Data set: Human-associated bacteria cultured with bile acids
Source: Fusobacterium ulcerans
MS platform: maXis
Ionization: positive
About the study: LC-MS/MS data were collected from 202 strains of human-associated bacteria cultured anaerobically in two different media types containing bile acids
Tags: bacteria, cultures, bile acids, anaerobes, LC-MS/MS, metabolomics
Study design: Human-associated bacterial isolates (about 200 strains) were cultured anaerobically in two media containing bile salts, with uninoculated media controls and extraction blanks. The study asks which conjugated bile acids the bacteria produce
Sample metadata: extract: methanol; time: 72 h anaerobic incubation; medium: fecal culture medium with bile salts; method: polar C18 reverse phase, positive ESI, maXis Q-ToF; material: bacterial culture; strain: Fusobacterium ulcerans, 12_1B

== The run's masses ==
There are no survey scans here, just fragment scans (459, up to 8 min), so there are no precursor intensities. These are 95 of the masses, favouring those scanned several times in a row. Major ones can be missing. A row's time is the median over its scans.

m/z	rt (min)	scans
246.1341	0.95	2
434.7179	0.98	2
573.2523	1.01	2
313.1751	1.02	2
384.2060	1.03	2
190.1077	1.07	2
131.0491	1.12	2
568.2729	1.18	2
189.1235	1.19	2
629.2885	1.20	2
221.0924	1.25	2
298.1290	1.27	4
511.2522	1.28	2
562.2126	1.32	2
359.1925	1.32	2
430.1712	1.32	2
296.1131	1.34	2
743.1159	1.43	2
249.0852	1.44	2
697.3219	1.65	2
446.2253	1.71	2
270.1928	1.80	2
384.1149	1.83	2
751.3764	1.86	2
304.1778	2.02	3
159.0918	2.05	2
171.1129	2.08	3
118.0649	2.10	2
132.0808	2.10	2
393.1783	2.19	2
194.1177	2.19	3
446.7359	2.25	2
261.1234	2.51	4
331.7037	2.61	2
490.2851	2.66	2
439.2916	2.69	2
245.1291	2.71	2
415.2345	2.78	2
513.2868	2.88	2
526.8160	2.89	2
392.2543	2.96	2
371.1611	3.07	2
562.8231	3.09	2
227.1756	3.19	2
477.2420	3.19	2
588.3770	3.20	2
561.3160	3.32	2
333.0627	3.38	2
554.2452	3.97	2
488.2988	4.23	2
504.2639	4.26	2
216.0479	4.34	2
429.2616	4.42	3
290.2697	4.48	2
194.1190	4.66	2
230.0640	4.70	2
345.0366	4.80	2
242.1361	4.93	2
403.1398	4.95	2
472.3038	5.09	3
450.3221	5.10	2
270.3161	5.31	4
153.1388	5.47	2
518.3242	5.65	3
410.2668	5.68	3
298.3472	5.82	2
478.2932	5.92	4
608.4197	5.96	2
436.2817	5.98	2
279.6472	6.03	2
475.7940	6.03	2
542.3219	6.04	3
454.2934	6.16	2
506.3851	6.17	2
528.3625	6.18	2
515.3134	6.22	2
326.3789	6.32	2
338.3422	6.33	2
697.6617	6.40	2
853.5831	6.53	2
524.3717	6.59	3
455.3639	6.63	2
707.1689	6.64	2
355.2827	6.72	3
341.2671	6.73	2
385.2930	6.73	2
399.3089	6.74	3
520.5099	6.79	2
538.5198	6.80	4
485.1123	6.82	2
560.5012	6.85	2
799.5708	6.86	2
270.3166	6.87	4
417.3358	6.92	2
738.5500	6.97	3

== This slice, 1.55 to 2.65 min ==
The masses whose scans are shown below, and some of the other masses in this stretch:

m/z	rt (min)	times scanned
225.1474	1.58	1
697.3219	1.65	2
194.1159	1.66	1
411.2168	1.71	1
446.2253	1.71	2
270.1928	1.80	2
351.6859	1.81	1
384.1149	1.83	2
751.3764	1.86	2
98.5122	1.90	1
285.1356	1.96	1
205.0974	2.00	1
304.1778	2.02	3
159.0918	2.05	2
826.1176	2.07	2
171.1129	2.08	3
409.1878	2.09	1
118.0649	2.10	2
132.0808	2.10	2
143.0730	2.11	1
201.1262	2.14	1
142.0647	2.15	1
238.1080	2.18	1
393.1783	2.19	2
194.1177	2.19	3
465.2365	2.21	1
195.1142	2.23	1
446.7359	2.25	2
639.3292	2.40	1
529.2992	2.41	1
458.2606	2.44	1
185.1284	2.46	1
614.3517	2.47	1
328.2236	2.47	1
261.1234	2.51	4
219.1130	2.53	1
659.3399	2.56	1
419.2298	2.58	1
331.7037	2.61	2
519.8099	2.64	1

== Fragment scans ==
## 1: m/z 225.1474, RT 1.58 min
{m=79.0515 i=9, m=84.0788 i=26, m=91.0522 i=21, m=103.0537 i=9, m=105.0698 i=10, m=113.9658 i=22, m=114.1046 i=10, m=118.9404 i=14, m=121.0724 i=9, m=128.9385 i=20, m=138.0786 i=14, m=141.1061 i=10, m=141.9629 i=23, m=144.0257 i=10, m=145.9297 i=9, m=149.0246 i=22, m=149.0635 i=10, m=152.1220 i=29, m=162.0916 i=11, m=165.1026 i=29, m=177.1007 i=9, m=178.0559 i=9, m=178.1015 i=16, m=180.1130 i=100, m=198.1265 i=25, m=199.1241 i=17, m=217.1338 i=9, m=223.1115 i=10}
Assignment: By mass alone: 105.0698 C8H9+.

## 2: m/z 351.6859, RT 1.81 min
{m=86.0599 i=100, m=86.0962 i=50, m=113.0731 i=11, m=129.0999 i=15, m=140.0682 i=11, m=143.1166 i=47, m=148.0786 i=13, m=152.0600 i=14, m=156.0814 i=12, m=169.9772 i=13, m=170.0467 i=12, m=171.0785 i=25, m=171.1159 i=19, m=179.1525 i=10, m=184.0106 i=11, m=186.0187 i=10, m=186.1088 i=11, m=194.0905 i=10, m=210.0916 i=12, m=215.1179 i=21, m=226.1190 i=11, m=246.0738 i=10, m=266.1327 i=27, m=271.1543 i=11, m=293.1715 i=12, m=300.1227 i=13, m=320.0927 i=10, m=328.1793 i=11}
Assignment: By mass alone: 86.0962 C5H12N+, 86.0599 C4H8NO+. Commonly read as 86.0962 (leucine or isoleucine immonium), though other structures fit.

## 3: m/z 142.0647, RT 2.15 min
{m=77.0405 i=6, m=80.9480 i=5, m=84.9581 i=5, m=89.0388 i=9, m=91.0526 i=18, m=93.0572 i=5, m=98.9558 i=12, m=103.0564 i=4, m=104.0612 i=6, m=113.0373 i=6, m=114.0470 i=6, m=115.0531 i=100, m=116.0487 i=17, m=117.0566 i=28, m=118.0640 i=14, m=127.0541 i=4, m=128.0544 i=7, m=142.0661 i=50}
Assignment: Ion C10H8N+, likely [M+H]+ of C10H7N; structure open. A better scan would help confirm this.
Peak formulas, by exact mass:
- 142.0661 precursor
- 116.0487 C8H6N+ (loss of C2H2)
- 115.0531 C9H7+ (loss of HCN)
- 89.0388 C7H5+ (loss of C3H3N)

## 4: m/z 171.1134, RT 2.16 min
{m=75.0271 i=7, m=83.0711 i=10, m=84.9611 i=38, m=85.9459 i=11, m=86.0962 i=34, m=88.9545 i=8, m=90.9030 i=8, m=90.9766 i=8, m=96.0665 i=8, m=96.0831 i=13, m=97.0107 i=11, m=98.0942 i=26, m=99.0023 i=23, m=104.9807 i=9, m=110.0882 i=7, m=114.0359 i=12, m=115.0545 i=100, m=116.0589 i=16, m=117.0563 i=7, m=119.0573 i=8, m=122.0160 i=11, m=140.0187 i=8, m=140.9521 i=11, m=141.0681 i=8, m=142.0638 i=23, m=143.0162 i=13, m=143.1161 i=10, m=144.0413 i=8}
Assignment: Best ion formula, uncertain: C8H15N2O2+. Much of the strong signal is not assigned to this ion.

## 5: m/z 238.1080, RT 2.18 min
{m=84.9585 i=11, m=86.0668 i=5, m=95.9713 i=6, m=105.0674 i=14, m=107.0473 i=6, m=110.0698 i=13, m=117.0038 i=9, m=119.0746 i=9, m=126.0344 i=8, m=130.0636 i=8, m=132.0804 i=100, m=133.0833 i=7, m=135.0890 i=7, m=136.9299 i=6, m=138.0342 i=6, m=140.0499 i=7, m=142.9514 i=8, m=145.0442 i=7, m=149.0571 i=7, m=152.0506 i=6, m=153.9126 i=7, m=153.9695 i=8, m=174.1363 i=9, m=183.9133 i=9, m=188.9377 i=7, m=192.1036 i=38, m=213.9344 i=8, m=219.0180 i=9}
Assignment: Ion C12H16NO4+, likely [M+H]+ of C12H15NO4; structure open. Likely class: Carboxylic acids and derivatives.
Peak formulas, by exact mass:
- 140.0499 C10H6N+
- 132.0804 C9H10N+ (loss of C3H6O4)

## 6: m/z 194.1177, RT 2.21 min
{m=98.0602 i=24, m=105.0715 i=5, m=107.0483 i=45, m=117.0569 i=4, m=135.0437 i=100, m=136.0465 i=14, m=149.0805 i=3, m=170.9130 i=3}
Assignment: Composition C11H16NO2+; not identified further. A better scan would help confirm this.
Peak formulas, by exact mass:
- 135.0437 C8H7O2+ (loss of C3H9N)
- 107.0483 C7H7O+ (loss of C4H9NO)
- 98.0602 C5H8NO+ (loss of C6H8O)

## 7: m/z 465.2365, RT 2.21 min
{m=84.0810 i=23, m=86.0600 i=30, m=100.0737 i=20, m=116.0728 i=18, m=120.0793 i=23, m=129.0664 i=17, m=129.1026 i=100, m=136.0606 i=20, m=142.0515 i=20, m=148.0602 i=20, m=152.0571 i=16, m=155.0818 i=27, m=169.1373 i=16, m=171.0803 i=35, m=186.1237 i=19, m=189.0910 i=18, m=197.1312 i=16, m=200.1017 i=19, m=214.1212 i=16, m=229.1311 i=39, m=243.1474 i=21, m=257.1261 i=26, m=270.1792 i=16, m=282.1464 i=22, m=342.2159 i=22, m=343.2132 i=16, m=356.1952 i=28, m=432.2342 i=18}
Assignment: By mass alone: 129.1026 C6H13N2O+, 86.0600 C4H8NO+, 84.0810 C5H10N+. Commonly read as 84.0810 (lysine or pipecolate immonium), though other structures fit.

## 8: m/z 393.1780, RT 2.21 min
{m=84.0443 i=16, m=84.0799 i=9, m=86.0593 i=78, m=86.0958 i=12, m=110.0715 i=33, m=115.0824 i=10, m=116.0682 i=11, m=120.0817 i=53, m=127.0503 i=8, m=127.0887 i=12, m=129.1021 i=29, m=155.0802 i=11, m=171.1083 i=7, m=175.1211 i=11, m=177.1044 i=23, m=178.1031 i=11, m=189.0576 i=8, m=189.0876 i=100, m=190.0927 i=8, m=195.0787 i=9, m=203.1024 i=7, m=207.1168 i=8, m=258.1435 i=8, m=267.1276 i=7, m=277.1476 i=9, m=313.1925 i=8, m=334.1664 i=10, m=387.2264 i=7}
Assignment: Best ion formula, uncertain: C21H26N2NaO4+. A better scan would help confirm this.
Peak formulas, by exact mass:
- 207.1168 C16H15+ (loss of C5H11N2NaO4)
- 203.1024 C8H15N2O4+ (loss of C13H11Na)
- 195.0787 C12H12NaO+ (loss of C9H14N2O3)
- 175.1211 C9H16N2Na+
- 155.0802 C7H11N2O2+
- 129.1021 C6H13N2O+
- 127.0503 C5H7N2O2+
- 86.0958 C5H12N+
- 86.0593 C4H8NO+
- 84.0799 C5H10N+
- 84.0443 C4H6NO+

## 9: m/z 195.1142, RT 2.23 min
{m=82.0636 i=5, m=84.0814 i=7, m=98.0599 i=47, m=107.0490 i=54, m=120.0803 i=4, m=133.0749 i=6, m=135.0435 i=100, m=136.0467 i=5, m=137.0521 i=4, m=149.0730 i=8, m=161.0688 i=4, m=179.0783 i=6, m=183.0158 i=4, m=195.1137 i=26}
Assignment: Composition C10H15N2O2+; not identified further. A better scan would help confirm this.
Peak formulas, by exact mass:
- 195.1137 precursor
- 135.0435 C8H7O2+ (loss of C2H8N2)
- 133.0749 C8H9N2+ (loss of C2H6O2)
- 120.0803 C8H10N+ (loss of C2H5NO2)
- 107.0490 C7H7O+ (loss of C3H8N2O)
- 98.0599 C5H8NO+ (loss of C5H7NO)
- 84.0814 C5H10N+ (loss of C5H5NO2)

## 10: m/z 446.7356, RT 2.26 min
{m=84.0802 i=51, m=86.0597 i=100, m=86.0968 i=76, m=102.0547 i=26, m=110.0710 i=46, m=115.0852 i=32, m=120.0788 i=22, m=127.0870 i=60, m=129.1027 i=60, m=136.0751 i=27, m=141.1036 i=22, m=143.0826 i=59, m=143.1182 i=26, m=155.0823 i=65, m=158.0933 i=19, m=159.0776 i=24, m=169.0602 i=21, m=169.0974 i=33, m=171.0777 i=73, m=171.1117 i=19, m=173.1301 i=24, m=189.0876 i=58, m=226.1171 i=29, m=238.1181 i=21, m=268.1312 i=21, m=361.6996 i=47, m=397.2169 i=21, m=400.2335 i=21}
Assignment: By mass alone: 169.0602 C7H9N2O3+, 143.1182 C7H15N2O+, 129.1027 C6H13N2O+, 127.0870 C6H11N2O+, 110.0710 C5H8N3+, 102.0547 C4H8NO2+, 86.0968 C5H12N+, 86.0597 C4H8NO+, 84.0802 C5H10N+. Commonly read as 110.0710 (histidine immonium), 86.0968 (leucine or isoleucine immonium), 84.0802 (lysine or pipecolate immonium), though other structures fit.

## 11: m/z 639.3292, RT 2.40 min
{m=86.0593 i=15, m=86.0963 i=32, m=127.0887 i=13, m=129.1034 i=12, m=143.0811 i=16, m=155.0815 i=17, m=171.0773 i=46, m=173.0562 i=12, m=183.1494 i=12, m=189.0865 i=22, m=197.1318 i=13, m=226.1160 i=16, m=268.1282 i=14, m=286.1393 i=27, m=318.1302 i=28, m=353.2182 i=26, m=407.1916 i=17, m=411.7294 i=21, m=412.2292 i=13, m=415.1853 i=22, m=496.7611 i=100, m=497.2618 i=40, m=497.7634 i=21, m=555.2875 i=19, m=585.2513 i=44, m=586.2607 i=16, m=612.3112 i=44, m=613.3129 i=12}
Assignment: By mass alone: 155.0815 C7H11N2O2+, 143.0811 C6H11N2O2+, 86.0963 C5H12N+, 86.0593 C4H8NO+. Commonly read as 86.0963 (leucine or isoleucine immonium), though other structures fit.

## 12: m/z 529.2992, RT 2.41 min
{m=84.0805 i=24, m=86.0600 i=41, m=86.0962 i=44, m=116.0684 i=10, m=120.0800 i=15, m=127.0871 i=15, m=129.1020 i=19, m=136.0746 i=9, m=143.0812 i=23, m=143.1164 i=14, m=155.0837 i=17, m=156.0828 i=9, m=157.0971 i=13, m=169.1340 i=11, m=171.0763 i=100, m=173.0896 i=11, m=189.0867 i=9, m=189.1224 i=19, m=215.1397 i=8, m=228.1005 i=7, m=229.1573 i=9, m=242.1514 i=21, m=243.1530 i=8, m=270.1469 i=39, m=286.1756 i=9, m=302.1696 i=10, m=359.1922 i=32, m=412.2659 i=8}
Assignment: By mass alone: 171.0763 C7H11N2O3+, 169.1340 C9H17N2O+, 157.0971 C7H13N2O2+, 143.0812 C6H11N2O2+, 129.1020 C6H13N2O+, 127.0871 C6H11N2O+, 120.0800 C8H10N+, 86.0962 C5H12N+, 86.0600 C4H8NO+, 84.0805 C5H10N+. Commonly read as 86.0962 (leucine or isoleucine immonium), 84.0805 (lysine or pipecolate immonium), though other structures fit.

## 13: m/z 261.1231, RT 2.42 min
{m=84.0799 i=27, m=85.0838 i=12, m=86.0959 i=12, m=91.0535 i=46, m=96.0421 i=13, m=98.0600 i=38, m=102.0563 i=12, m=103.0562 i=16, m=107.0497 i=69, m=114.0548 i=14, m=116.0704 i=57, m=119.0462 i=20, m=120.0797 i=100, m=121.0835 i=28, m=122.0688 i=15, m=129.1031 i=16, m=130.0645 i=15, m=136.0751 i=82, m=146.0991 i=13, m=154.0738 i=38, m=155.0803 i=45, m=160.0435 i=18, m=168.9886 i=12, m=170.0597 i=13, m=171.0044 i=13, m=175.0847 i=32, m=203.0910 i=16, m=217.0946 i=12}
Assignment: Likely cyclo(tyrosyl-prolyl), O=C1NC(Cc2ccc(O)cc2)C(=O)N2CCCC12 or a close isomer (C14H16N2O3, [M+H]+). Likely class: Carboxylic acids and derivatives.
Structure candidates for C14H16N2O3 [M+H]+, most likely first:
- cyclo(tyrosyl-prolyl), O=C1NC(Cc2ccc(O)cc2)C(=O)N2CCCC12 (36%)
- something else (64%)
Peak formulas, by exact mass:
- 170.0597 C11H8NO+ (loss of C3H9NO2)
- 155.0803 C7H11N2O2+ (loss of C7H6O)
- 154.0738 C7H10N2O2+•
- 136.0751 C8H10NO+ (loss of C6H7NO2)
- 130.0645 C9H8N+ (loss of C5H9NO3)
- 120.0797 C8H10N+ (loss of C6H7NO3)
- 116.0704 C5H10NO2+ (loss of C9H7NO)
- 114.0548 C5H8NO2+ (loss of C9H9NO)
- 107.0497 C7H7O+ (loss of C7H10N2O2)
- 98.0600 C5H8NO+ (loss of C9H9NO2)
- 91.0535 C7H7+ (loss of C7H10N2O3)
- 86.0959 C5H12N+ (loss of C9H5NO3)
- 84.0799 C5H10N+ (loss of C9H7NO3)

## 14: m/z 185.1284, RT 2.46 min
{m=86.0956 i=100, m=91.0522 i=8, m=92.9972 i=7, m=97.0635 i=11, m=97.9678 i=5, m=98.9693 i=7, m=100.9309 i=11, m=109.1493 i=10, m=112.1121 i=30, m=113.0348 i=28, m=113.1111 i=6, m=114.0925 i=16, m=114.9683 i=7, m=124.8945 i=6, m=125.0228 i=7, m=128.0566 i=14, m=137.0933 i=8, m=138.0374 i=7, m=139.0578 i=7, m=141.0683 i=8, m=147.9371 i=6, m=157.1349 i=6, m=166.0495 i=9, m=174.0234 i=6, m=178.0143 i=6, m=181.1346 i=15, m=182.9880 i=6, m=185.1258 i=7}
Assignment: Best ion formula, uncertain: C9H17N2O2+. Likely class: Carboxylic acids and derivatives.
Structure candidates for C9H16N2O2 [M+H]+, most likely first:
- 3-methyl-6-(2-methylpropyl)piperazine-2,5-dione, CC(C)CC1NC(=O)C(C)NC1=O (11%)
- 3-[(2S)-Butan-2-yl]-6-methylpiperazine-2,5-dione, CCC(C)C1NC(=O)C(C)NC1=O (7%)
- something else (82%)
Peak formulas, by exact mass:
- 113.0348 C4H5N2O2+ (loss of C5H12)
- 112.1121 C7H14N+ (loss of C2H3NO2)
- 86.0956 C5H12N+ (loss of C4H5NO2)

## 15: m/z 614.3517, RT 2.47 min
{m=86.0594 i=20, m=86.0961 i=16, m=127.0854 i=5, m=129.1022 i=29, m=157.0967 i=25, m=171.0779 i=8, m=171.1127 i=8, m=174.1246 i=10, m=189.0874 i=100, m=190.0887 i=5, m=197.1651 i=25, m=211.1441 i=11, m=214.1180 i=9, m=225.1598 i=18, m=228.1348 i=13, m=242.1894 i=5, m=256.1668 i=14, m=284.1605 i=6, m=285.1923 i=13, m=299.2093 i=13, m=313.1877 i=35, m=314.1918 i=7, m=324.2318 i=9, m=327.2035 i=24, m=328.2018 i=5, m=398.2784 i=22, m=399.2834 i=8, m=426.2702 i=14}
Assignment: Ion C27H48N7O9+, likely [M+H]+ of C27H47N7O9; structure open.
Peak formulas, by exact mass:
- 398.2784 C24H36N3O2+
- 328.2018 C19H26N3O2+
- 324.2318 C22H30NO+
- 285.1923 C13H25N4O3+
- 242.1894 C17H24N+
- 228.1348 C10H18N3O3+
- 225.1598 C12H21N2O2+
- 214.1180 C9H16N3O3+
- 211.1441 C11H19N2O2+
- 197.1651 C11H21N2O+
- 171.1127 C8H15N2O2+
- 157.0967 C7H13N2O2+
- 129.1022 C6H13N2O+
- 86.0961 C5H12N+
- 86.0594 C4H8NO+

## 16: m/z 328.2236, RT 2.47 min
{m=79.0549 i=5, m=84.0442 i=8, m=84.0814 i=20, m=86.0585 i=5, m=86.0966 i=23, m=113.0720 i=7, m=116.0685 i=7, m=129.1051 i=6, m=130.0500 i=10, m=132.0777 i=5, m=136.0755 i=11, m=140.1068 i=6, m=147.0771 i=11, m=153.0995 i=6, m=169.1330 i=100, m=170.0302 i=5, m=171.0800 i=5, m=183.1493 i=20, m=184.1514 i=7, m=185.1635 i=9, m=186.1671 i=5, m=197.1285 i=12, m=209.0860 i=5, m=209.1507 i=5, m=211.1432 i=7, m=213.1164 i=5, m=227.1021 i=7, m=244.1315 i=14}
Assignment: Ion C16H30N3O4+, likely [M+H]+ of C16H29N3O4; structure open. Likely class: Carboxylic acids and derivatives.
Structure candidates for C16H29N3O4 [M+H]+, most likely first:
- Pro-Val-Ile, CCC(C)C(NC(=O)C(NC(=O)C1CCCN1)C(C)C)C(=O)O (19%)
- CC=C(N)C(=O)NC(C(=O)NC(C(=O)O)C(C)CC)C(C)CC (in silico) (3%)
- CC=C(N)C(=O)NC(C(=O)NC(CC(C)C)C(=O)O)C(C)CC (in silico) (3%)
- something else (75%)
Peak formulas, by exact mass:
- 227.1021 C10H15N2O4+ (loss of C6H15N)
- 211.1432 C11H19N2O2+ (loss of C5H11NO2)
- 197.1285 C10H17N2O2+ (loss of C6H13NO2)
- 185.1635 C10H21N2O+ (loss of C6H9NO3)
- 183.1493 C10H19N2O+ (loss of C6H11NO3)
- 171.0800 C12H11O+
- 169.1330 C9H17N2O+ (loss of C7H13NO3)
- 140.1068 C8H14NO+ (loss of C8H16N2O3)
- 136.0755 C8H10NO+ (loss of C8H20N2O3)
- 130.0500 C5H8NO3+ (loss of C11H22N2O)
- 86.0966 C5H12N+
- 84.0814 C5H10N+
- 84.0442 C4H6NO+
- 79.0549 C6H7+

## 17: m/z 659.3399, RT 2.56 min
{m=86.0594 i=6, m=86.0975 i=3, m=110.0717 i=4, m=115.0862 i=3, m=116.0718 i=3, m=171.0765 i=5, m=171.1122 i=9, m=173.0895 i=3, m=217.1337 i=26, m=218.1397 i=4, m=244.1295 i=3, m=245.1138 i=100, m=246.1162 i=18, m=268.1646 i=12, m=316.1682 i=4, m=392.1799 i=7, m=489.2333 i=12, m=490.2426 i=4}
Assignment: Likely CC(NC(=O)C(N)C(C)C)C(=O)N1CCCC1C(=O)NC(Cc1ccccc1)C(=O)N1CCCC1C(=O)NC(CCC(=O)O)C(=O)O or a close isomer (C32H46N6O9, [M+H]+). Likely class: Carboxylic acids and derivatives.
Peak formulas, by exact mass:
- 489.2333 C24H33N4O7+ (loss of C8H14N2O2)
- 392.1799 C19H26N3O6+
- 268.1646 C13H22N3O3+
- 217.1337 C13H17N2O+
- 171.1122 C8H15N2O2+
- 171.0765 C7H11N2O3+
- 110.0717 C5H8N3+
- 86.0594 C4H8NO+

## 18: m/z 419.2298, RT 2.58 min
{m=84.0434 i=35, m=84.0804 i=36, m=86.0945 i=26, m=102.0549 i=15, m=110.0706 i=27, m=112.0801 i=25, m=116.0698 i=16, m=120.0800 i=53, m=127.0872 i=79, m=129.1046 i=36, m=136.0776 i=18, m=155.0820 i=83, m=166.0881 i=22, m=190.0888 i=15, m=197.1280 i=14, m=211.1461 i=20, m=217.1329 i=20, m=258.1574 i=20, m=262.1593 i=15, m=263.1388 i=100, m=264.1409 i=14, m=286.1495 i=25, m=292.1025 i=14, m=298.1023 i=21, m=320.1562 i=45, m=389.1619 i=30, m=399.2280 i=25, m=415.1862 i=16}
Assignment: Best ion formula, uncertain: C21H31N4O5+.
Peak formulas, by exact mass:
- 263.1388 C14H19N2O3+ (loss of C7H12N2O2)
- 262.1593 C19H20N+
- 217.1329 C13H17N2O+
- 197.1280 C10H17N2O2+
- 155.0820 C7H11N2O2+
- 127.0872 C6H11N2O+
- 120.0800 C8H10N+
- 116.0698 C5H10NO2+
- 110.0706 C5H8N3+
- 102.0549 C4H8NO2+
- 84.0804 C5H10N+
- 84.0434 C4H6NO+

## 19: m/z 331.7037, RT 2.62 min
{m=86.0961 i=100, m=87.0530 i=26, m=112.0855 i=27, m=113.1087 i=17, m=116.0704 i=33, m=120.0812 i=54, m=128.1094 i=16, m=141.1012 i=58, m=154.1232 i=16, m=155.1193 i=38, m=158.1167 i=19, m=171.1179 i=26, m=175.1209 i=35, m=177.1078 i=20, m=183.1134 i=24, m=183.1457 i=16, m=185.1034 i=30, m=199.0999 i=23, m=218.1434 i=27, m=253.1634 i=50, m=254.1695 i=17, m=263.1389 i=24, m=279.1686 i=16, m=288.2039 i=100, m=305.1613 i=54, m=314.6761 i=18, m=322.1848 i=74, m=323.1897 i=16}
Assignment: Mass differences fit NH3 to 314.6761. By mass alone: 120.0812 C8H10N+, 116.0704 C5H10NO2+, 86.0961 C5H12N+. Commonly read as 120.0812 (phenylalanine immonium), 86.0961 (leucine or isoleucine immonium), though other structures fit.

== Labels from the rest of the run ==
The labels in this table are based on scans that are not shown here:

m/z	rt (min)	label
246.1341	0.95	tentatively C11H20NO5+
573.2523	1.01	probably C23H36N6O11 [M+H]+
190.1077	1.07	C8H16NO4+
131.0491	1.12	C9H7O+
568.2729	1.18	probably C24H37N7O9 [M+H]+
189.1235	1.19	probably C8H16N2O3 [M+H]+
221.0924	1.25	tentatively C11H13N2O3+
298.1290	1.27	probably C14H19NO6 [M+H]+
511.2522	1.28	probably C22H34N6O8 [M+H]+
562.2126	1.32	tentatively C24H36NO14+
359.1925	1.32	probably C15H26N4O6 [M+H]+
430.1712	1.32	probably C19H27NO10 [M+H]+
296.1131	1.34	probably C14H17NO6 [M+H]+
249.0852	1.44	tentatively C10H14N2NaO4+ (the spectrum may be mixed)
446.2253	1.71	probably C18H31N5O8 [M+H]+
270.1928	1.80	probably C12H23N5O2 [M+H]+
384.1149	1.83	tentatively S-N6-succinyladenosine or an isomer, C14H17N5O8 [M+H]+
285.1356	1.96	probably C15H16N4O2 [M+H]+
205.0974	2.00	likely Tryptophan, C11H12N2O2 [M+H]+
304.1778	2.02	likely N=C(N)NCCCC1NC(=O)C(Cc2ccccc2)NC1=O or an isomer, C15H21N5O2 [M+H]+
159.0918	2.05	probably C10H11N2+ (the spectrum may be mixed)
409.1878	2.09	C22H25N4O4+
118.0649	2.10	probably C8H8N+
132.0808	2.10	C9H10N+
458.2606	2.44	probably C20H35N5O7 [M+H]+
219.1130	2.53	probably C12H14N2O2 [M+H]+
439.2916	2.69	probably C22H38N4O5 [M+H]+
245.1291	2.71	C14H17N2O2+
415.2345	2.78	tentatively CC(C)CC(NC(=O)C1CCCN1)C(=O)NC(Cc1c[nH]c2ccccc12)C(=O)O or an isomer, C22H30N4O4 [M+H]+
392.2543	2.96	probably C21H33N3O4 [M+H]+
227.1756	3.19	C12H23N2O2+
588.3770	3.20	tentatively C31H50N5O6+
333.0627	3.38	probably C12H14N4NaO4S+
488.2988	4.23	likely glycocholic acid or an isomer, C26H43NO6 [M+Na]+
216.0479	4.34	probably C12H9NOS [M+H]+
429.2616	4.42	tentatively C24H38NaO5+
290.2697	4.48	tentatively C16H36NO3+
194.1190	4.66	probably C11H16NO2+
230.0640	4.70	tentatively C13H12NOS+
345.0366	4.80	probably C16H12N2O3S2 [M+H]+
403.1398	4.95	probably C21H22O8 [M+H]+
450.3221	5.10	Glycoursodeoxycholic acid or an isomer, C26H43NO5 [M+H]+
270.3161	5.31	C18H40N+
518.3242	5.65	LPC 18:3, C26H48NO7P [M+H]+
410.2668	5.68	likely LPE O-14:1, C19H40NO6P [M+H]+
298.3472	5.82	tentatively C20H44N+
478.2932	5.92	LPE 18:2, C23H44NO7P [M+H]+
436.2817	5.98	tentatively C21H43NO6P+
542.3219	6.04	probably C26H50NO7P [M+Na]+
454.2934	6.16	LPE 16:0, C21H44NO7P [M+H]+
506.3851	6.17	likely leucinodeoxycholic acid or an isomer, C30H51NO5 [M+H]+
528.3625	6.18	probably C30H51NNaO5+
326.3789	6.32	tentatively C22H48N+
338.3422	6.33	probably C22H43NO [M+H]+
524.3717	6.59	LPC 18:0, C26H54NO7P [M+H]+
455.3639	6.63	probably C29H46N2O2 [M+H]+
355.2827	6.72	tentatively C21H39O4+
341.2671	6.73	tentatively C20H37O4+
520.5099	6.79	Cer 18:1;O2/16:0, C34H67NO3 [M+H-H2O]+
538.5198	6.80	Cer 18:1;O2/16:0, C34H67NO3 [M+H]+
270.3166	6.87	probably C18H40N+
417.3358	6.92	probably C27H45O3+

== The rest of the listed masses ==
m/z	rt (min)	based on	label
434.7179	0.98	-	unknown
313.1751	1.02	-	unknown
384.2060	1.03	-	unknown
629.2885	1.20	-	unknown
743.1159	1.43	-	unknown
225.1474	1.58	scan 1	unknown
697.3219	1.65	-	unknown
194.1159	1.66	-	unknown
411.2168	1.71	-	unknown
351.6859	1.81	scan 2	unknown
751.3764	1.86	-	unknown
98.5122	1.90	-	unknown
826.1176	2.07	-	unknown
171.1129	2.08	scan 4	tentatively C8H15N2O2+ (the spectrum may be mixed)
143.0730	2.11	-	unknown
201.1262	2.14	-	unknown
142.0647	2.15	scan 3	probably C10H7N [M+H]+
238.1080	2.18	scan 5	probably C12H15NO4 [M+H]+
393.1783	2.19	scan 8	tentatively C21H26N2NaO4+
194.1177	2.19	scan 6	probably C11H16NO2+
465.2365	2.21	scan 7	unknown
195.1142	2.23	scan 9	probably C10H15N2O2+
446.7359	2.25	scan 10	unknown
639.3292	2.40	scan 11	unknown
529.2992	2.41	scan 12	unknown
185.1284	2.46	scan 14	tentatively C9H17N2O2+
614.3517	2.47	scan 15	probably C27H47N7O9 [M+H]+
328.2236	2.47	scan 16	probably C16H29N3O4 [M+H]+
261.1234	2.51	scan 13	likely cyclo(tyrosyl-prolyl) or an isomer, C14H16N2O3 [M+H]+
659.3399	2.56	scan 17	likely CC(NC(=O)C(N)C(C)C)C(=O)N1CCCC1C(=O)NC(Cc1ccccc1)C(=O)N1CCCC1C(=O)NC(CCC(=O)O)C(=O)O or an isomer, C32H46N6O9 [M+H]+
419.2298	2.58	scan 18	tentatively C21H31N4O5+
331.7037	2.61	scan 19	unknown
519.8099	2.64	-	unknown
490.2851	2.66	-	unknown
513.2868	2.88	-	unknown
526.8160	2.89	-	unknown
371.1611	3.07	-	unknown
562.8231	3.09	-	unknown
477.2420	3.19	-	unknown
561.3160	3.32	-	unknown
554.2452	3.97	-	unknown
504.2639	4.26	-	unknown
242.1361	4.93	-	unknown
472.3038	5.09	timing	probably [M+Na]+ of the molecule that gives 450.3221 (Glycoursodeoxycholic acid or an isomer)
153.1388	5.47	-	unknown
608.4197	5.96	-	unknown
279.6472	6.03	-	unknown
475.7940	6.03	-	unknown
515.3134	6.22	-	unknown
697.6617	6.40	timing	probably [2M+Na]+ of the molecule that gives 338.3422 (C22H43NO)
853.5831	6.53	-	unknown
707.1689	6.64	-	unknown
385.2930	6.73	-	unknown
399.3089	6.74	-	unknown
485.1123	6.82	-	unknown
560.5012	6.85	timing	probably [M+Na]+ of the molecule that gives 538.5198 (Cer 18:1;O2/16:0)
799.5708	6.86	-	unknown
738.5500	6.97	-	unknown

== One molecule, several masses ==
- At 5.10 min, 2 masses probably come from one molecule, Glycoursodeoxycholic acid or an isomer (C26H43NO5): 450.3221 [M+H]+ and 472.3038 [M+Na]+.
- At 6.33 min, 2 masses probably come from one molecule, C22H43NO: 338.3422 [M+H]+ and 697.6617 [2M+Na]+.
- At 6.80 min, 2 masses probably come from one molecule, Cer 18:1;O2/16:0 (C34H67NO3): 538.5198 [M+H]+ and 560.5012 [M+Na]+.